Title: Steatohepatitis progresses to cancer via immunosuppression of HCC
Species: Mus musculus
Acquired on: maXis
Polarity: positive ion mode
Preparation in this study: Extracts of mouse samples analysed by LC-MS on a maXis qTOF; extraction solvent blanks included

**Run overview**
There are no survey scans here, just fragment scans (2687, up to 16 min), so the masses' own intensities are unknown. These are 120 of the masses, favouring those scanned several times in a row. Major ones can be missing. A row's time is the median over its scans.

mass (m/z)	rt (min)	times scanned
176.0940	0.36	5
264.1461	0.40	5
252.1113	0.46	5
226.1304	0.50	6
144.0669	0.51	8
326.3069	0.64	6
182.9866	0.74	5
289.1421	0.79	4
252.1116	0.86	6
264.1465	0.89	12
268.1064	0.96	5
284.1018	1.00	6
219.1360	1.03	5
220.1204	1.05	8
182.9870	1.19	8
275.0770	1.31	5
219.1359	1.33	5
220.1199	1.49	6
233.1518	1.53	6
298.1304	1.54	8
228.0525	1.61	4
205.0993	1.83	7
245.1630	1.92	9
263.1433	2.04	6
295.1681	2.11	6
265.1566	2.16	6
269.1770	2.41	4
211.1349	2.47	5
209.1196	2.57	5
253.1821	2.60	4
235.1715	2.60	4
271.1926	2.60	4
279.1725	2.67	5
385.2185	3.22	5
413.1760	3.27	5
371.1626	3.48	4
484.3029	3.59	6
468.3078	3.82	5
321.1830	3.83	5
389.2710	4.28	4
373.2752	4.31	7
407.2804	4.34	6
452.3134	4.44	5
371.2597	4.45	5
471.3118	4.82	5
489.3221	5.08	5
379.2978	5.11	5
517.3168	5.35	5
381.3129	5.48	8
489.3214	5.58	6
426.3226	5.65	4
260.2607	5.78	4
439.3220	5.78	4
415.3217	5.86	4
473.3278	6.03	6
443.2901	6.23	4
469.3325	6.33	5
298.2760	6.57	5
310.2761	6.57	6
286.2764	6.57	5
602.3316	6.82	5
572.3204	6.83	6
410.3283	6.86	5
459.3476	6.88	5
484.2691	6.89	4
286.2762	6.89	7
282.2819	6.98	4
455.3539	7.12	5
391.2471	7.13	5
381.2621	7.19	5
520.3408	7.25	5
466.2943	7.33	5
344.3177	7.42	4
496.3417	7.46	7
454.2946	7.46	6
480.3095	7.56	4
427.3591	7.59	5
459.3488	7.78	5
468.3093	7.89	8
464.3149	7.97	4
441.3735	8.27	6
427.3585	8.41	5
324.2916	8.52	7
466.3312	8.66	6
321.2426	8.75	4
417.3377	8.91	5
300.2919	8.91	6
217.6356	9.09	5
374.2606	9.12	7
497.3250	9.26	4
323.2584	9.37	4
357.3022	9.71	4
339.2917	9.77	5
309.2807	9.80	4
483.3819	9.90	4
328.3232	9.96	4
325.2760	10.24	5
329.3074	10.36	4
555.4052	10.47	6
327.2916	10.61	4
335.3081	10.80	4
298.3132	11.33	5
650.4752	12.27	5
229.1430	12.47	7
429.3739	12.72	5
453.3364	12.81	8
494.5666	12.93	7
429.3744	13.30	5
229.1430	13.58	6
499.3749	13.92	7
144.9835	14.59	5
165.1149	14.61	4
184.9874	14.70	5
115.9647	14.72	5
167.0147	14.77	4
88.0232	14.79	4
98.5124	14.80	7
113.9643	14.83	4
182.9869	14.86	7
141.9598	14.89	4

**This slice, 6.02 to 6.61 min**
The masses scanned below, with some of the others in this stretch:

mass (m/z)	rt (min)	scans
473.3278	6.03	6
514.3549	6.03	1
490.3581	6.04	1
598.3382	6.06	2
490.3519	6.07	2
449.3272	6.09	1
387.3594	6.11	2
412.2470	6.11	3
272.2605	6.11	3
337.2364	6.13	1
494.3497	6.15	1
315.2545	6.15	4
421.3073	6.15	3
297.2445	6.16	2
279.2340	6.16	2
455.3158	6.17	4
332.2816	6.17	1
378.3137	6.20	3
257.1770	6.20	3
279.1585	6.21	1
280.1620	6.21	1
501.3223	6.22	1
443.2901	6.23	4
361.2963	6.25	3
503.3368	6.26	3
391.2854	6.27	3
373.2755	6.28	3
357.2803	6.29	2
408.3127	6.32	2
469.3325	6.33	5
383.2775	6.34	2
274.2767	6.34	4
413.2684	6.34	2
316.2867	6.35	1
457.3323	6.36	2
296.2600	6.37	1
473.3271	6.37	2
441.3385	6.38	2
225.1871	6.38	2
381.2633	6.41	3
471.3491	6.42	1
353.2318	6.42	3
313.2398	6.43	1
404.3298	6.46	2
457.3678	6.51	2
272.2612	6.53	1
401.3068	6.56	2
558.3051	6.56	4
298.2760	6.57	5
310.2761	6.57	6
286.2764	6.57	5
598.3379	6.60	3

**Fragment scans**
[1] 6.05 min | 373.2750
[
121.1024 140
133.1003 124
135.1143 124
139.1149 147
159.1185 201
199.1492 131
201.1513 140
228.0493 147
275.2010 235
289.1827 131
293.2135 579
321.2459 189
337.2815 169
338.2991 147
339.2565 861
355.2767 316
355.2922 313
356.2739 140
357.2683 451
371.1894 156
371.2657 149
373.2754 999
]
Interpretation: Ion formula C24H37O3+; adduct and structure open. A better scan would help confirm this.

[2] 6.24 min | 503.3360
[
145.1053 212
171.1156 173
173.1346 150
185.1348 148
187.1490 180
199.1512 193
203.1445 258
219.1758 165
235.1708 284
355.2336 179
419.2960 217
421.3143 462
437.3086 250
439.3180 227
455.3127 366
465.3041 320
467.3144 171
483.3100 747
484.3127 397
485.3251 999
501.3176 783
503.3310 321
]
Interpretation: Tentative composition C30H47O6+.
Assigned peaks: 173.1346: C13H17+ | 185.1348: C14H17+ | 187.1490: C14H19+ | 203.1445: C14H19O+ | 219.1758: C15H23O+ | 235.1708: C15H23O2+ | 419.2960: C29H39O2+ | 421.3143: C29H41O2+ | 437.3086: C29H41O3+ | 467.3144: C30H43O4+ (loss of 2 H2O) | 485.3251: C30H45O5+ (loss of H2O)

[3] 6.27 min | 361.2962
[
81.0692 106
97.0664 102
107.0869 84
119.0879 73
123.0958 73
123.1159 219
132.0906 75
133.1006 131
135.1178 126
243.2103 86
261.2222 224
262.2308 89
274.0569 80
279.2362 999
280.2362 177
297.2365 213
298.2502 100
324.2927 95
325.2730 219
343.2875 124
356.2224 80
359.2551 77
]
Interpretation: Tentative composition C20H41O5+. Some main peaks are unassigned, so the spectrum may be mixed.

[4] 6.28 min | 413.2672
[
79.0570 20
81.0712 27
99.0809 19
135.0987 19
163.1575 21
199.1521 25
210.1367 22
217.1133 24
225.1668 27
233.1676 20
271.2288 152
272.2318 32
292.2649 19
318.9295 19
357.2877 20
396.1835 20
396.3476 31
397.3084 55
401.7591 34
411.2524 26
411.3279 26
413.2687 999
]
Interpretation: Tentative composition C24H38NaO4+. A better scan would help confirm this.

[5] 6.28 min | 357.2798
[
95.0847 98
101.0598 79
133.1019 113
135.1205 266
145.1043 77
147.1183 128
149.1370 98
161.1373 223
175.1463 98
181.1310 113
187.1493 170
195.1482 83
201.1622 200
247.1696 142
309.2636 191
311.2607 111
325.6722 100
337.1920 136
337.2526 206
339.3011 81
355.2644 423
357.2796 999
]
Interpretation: Tentative composition C24H37O2+.

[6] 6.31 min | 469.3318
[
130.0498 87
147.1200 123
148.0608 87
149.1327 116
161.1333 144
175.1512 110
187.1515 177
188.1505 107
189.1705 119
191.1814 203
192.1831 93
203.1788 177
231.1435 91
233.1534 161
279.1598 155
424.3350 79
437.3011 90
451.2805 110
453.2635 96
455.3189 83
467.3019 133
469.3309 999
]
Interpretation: Tentative composition C30H45O4+.

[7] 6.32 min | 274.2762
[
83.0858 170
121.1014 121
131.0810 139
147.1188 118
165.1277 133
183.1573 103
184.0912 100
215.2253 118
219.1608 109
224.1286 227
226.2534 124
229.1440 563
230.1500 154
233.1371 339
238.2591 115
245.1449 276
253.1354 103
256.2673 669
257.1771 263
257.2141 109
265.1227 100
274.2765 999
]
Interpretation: Ion formula C16H36NO2+; adduct and structure open. A better scan would help confirm this. Some main peaks are unassigned, so the spectrum may be mixed.

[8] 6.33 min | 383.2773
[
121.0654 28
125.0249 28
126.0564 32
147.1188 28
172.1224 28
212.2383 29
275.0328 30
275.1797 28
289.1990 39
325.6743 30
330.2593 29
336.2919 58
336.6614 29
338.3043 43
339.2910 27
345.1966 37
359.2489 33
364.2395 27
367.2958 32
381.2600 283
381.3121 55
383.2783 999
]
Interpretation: Tentative composition C20H40NaO5+. This ion alone may not settle the call.

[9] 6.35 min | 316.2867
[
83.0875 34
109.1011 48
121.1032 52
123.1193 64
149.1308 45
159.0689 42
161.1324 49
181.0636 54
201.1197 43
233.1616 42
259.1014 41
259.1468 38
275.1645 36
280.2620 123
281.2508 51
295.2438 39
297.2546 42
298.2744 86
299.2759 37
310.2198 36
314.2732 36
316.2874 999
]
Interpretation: Tentative composition C18H38NO3+.

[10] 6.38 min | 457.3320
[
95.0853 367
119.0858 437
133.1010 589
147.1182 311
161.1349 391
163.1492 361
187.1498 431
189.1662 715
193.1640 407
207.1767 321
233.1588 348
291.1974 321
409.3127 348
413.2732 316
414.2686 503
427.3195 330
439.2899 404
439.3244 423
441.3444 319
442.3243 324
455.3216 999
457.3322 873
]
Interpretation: Ion formula C29H45O4+; adduct and structure open.

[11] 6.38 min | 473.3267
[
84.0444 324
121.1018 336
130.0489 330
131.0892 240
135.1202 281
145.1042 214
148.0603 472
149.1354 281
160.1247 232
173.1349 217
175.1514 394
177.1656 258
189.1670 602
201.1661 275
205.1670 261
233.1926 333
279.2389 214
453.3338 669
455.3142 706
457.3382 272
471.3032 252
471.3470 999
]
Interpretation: Mass differences fit H2O to 455.3142. Small ions: 121.1018 C9H13+. No formula scored well. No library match.

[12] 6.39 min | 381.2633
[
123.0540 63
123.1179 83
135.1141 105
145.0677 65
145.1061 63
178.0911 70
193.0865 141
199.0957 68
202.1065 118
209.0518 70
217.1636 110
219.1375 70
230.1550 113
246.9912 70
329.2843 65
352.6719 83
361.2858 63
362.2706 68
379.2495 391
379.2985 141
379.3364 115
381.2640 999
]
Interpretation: Tentative composition C22H37O5+. A better scan would help confirm this.

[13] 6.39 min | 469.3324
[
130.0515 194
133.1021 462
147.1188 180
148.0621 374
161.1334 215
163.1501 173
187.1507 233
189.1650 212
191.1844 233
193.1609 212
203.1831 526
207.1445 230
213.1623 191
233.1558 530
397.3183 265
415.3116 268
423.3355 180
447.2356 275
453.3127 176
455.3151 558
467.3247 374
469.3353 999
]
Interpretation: Tentative composition C30H45O4+.

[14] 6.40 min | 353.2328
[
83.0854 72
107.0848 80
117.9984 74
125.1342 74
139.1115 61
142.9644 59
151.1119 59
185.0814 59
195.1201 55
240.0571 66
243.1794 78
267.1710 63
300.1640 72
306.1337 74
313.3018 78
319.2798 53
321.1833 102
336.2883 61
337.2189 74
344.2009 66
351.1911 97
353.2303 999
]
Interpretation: Tentative composition C20H33O5+. This ion alone may not settle the call.

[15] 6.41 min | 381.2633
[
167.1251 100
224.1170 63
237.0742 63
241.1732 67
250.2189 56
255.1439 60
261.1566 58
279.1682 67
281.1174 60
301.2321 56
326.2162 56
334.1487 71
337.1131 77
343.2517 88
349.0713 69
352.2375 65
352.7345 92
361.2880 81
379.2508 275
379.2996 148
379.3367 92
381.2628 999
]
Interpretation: Tentative composition C22H37O5+. A better scan would help confirm this.

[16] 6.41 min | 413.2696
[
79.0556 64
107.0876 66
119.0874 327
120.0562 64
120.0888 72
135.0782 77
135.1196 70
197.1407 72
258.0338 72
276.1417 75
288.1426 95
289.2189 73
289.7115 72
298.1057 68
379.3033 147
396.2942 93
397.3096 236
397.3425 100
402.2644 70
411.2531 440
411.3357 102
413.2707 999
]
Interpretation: Tentative composition C24H38NaO4+. A better scan would help confirm this.

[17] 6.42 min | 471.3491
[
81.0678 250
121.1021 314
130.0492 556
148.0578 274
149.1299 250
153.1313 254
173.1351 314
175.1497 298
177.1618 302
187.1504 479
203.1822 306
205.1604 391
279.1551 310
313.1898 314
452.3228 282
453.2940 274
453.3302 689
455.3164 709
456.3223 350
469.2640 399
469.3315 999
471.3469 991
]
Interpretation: Ion formula C30H47O4+; adduct and structure open.

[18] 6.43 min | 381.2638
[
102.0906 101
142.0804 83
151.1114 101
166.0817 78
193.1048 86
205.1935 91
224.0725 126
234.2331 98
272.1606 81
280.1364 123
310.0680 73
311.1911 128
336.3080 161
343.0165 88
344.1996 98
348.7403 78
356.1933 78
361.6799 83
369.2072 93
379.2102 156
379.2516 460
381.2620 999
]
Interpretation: Tentative composition C22H37O5+. A better scan would help confirm this.

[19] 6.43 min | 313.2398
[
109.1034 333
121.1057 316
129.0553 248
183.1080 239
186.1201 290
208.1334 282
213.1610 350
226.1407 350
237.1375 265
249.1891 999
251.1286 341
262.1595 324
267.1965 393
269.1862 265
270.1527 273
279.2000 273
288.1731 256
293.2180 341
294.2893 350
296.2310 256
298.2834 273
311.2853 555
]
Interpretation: Mass differences fit C2H6O to 267.1965. No formula scored well. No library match.

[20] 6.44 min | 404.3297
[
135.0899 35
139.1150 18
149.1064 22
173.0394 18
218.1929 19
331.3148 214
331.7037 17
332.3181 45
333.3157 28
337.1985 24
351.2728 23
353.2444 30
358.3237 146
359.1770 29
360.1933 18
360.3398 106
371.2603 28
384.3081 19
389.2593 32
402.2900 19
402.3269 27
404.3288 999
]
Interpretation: Tentative composition C24H42N3O2+. A better scan would help confirm this.
Assigned peaks: 218.1929: C15H24N+ (loss of C9H18N2O2) | 331.3148: C22H39N2+ (loss of C2H3NO2) | 333.3157: C23H41O+ (loss of CHN3O) | 358.3237: C23H40N3+ (loss of CH2O2) | 360.3398: C23H42N3+ (loss of CO2) | 404.3288: C24H42N3O2+ (precursor)

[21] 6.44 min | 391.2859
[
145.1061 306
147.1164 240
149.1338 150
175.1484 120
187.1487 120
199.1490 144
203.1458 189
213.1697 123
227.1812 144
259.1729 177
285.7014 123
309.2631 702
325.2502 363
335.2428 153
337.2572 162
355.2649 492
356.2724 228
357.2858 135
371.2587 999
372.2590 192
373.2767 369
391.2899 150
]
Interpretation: Ion formula C24H39O4+; adduct and structure open.

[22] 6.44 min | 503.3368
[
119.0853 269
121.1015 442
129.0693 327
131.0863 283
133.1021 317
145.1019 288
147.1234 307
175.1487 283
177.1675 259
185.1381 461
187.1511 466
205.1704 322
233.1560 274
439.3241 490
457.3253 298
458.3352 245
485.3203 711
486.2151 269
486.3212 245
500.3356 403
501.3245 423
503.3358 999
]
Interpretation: Tentative composition C30H47O6+.

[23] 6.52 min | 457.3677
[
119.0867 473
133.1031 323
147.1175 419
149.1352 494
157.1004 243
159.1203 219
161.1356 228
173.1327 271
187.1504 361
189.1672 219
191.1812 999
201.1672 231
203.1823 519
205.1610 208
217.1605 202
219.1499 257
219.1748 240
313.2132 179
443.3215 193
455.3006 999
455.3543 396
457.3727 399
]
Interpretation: Ion formula C30H49O3+; adduct and structure open.

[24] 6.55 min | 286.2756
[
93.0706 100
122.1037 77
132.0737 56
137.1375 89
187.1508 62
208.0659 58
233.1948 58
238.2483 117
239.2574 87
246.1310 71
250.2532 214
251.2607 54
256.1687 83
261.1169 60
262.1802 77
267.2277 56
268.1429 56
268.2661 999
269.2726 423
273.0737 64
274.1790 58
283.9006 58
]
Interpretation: Ion C17H36NO2+, likely [M+H]+ of C17H35NO2; structure open.
Assigned peaks: 93.0706: C7H9+ | 250.2532: C17H32N+ (loss of 2 H2O) | 268.2661: C17H34NO+ (loss of H2O)

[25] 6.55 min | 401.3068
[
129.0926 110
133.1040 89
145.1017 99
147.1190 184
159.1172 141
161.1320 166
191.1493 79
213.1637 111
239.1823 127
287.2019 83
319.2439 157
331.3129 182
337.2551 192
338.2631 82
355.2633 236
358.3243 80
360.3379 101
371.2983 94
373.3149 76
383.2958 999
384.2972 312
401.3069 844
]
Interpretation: Tentatively CCOC(=O)CCC(C)C1CCC2C3C(O)C(O)C4CC(O)CCC4(C)C3CCC12C or a related isomer (C26H44O5, [M+H-2H2O]+). Class: Steroids and steroid derivatives.
Assigned peaks: 129.0926: C7H13O2+ | 145.1017: C11H13+ | 159.1172: C12H15+ | 161.1320: C12H17+ | 213.1637: C16H21+ (loss of C10H20O3) | 239.1823: C18H23+ (loss of C8H18O3) | 287.2019: C19H27O2+ (loss of C7H14O) | 319.2439: C24H31+ | 337.2551: C24H33O+ | 355.2633: C24H35O2+ (loss of C2H6O) | 371.2983: C25H39O2+ (loss of CH2O) | 373.3149: C25H41O2+ (loss of CO) | 383.2958: C26H39O2+ (loss of H2O) | 401.3069: C26H41O3+ (precursor)
Possible structures for C26H44O5 [M+H-2H2O]+ (probability): 0.40 CCOC(=O)CCC(C)C1CCC2C3C(O)C(O)C4CC(O)CCC4(C)C3CCC12C | 0.60 none of these

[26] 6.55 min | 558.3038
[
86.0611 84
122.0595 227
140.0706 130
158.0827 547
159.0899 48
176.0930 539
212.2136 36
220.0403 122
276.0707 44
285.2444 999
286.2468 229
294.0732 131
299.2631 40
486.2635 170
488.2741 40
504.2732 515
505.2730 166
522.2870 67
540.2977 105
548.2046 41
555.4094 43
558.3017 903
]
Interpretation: Mass differences fit 3 H2O to 504.2732. Small ions: 86.0611 C4H8NO+. Formula candidates: C29H45NNaO8+ 0.08. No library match.

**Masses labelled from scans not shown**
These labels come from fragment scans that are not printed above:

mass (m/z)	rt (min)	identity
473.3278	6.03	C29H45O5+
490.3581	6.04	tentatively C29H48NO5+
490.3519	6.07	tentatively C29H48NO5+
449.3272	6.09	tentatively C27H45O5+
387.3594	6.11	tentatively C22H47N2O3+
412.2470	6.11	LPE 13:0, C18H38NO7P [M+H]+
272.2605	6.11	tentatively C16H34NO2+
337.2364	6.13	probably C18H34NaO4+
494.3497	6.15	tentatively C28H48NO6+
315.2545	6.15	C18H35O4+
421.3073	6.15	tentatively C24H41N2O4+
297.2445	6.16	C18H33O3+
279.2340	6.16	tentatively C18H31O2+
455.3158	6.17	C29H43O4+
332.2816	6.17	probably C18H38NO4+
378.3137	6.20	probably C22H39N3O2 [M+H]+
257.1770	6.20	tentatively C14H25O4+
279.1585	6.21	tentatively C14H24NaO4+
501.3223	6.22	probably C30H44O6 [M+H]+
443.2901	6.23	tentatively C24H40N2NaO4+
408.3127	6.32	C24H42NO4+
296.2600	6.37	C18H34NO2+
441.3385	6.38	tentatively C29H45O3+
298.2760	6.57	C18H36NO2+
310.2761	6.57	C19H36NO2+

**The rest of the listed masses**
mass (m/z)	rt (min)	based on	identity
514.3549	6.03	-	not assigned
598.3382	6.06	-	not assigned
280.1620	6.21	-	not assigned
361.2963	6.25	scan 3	tentatively C20H41O5+ (the spectrum may be mixed)
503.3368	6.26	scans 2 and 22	tentatively C30H47O6+
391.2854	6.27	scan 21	probably C24H39O4+
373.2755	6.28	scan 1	probably C24H37O3+
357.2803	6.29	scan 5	tentatively C24H37O2+
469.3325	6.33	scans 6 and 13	tentatively C30H45O4+
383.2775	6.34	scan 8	tentatively C20H40NaO5+
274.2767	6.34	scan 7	probably C16H36NO2+ (the spectrum may be mixed)
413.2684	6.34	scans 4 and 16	tentatively C24H38NaO4+
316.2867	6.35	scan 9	tentatively C18H38NO3+
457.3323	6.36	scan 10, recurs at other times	probably C29H45O4+ (perhaps background, or a peak's tail)
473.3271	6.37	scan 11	not assigned
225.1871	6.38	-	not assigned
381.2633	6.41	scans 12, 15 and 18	tentatively C22H37O5+
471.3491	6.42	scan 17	probably C30H47O4+
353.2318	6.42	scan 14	tentatively C20H33O5+
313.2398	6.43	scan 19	not assigned
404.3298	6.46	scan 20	tentatively C24H42N3O2+
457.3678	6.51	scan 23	probably C30H49O3+
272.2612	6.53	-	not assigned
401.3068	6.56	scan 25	tentatively CCOC(=O)CCC(C)C1CCC2C3C(O)C(O)C4CC(O)CCC4(C)C3CCC12C or an isomer, C26H44O5 [M+H-2H2O]+
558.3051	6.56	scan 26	not assigned
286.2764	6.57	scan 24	probably C17H35NO2 [M+H]+
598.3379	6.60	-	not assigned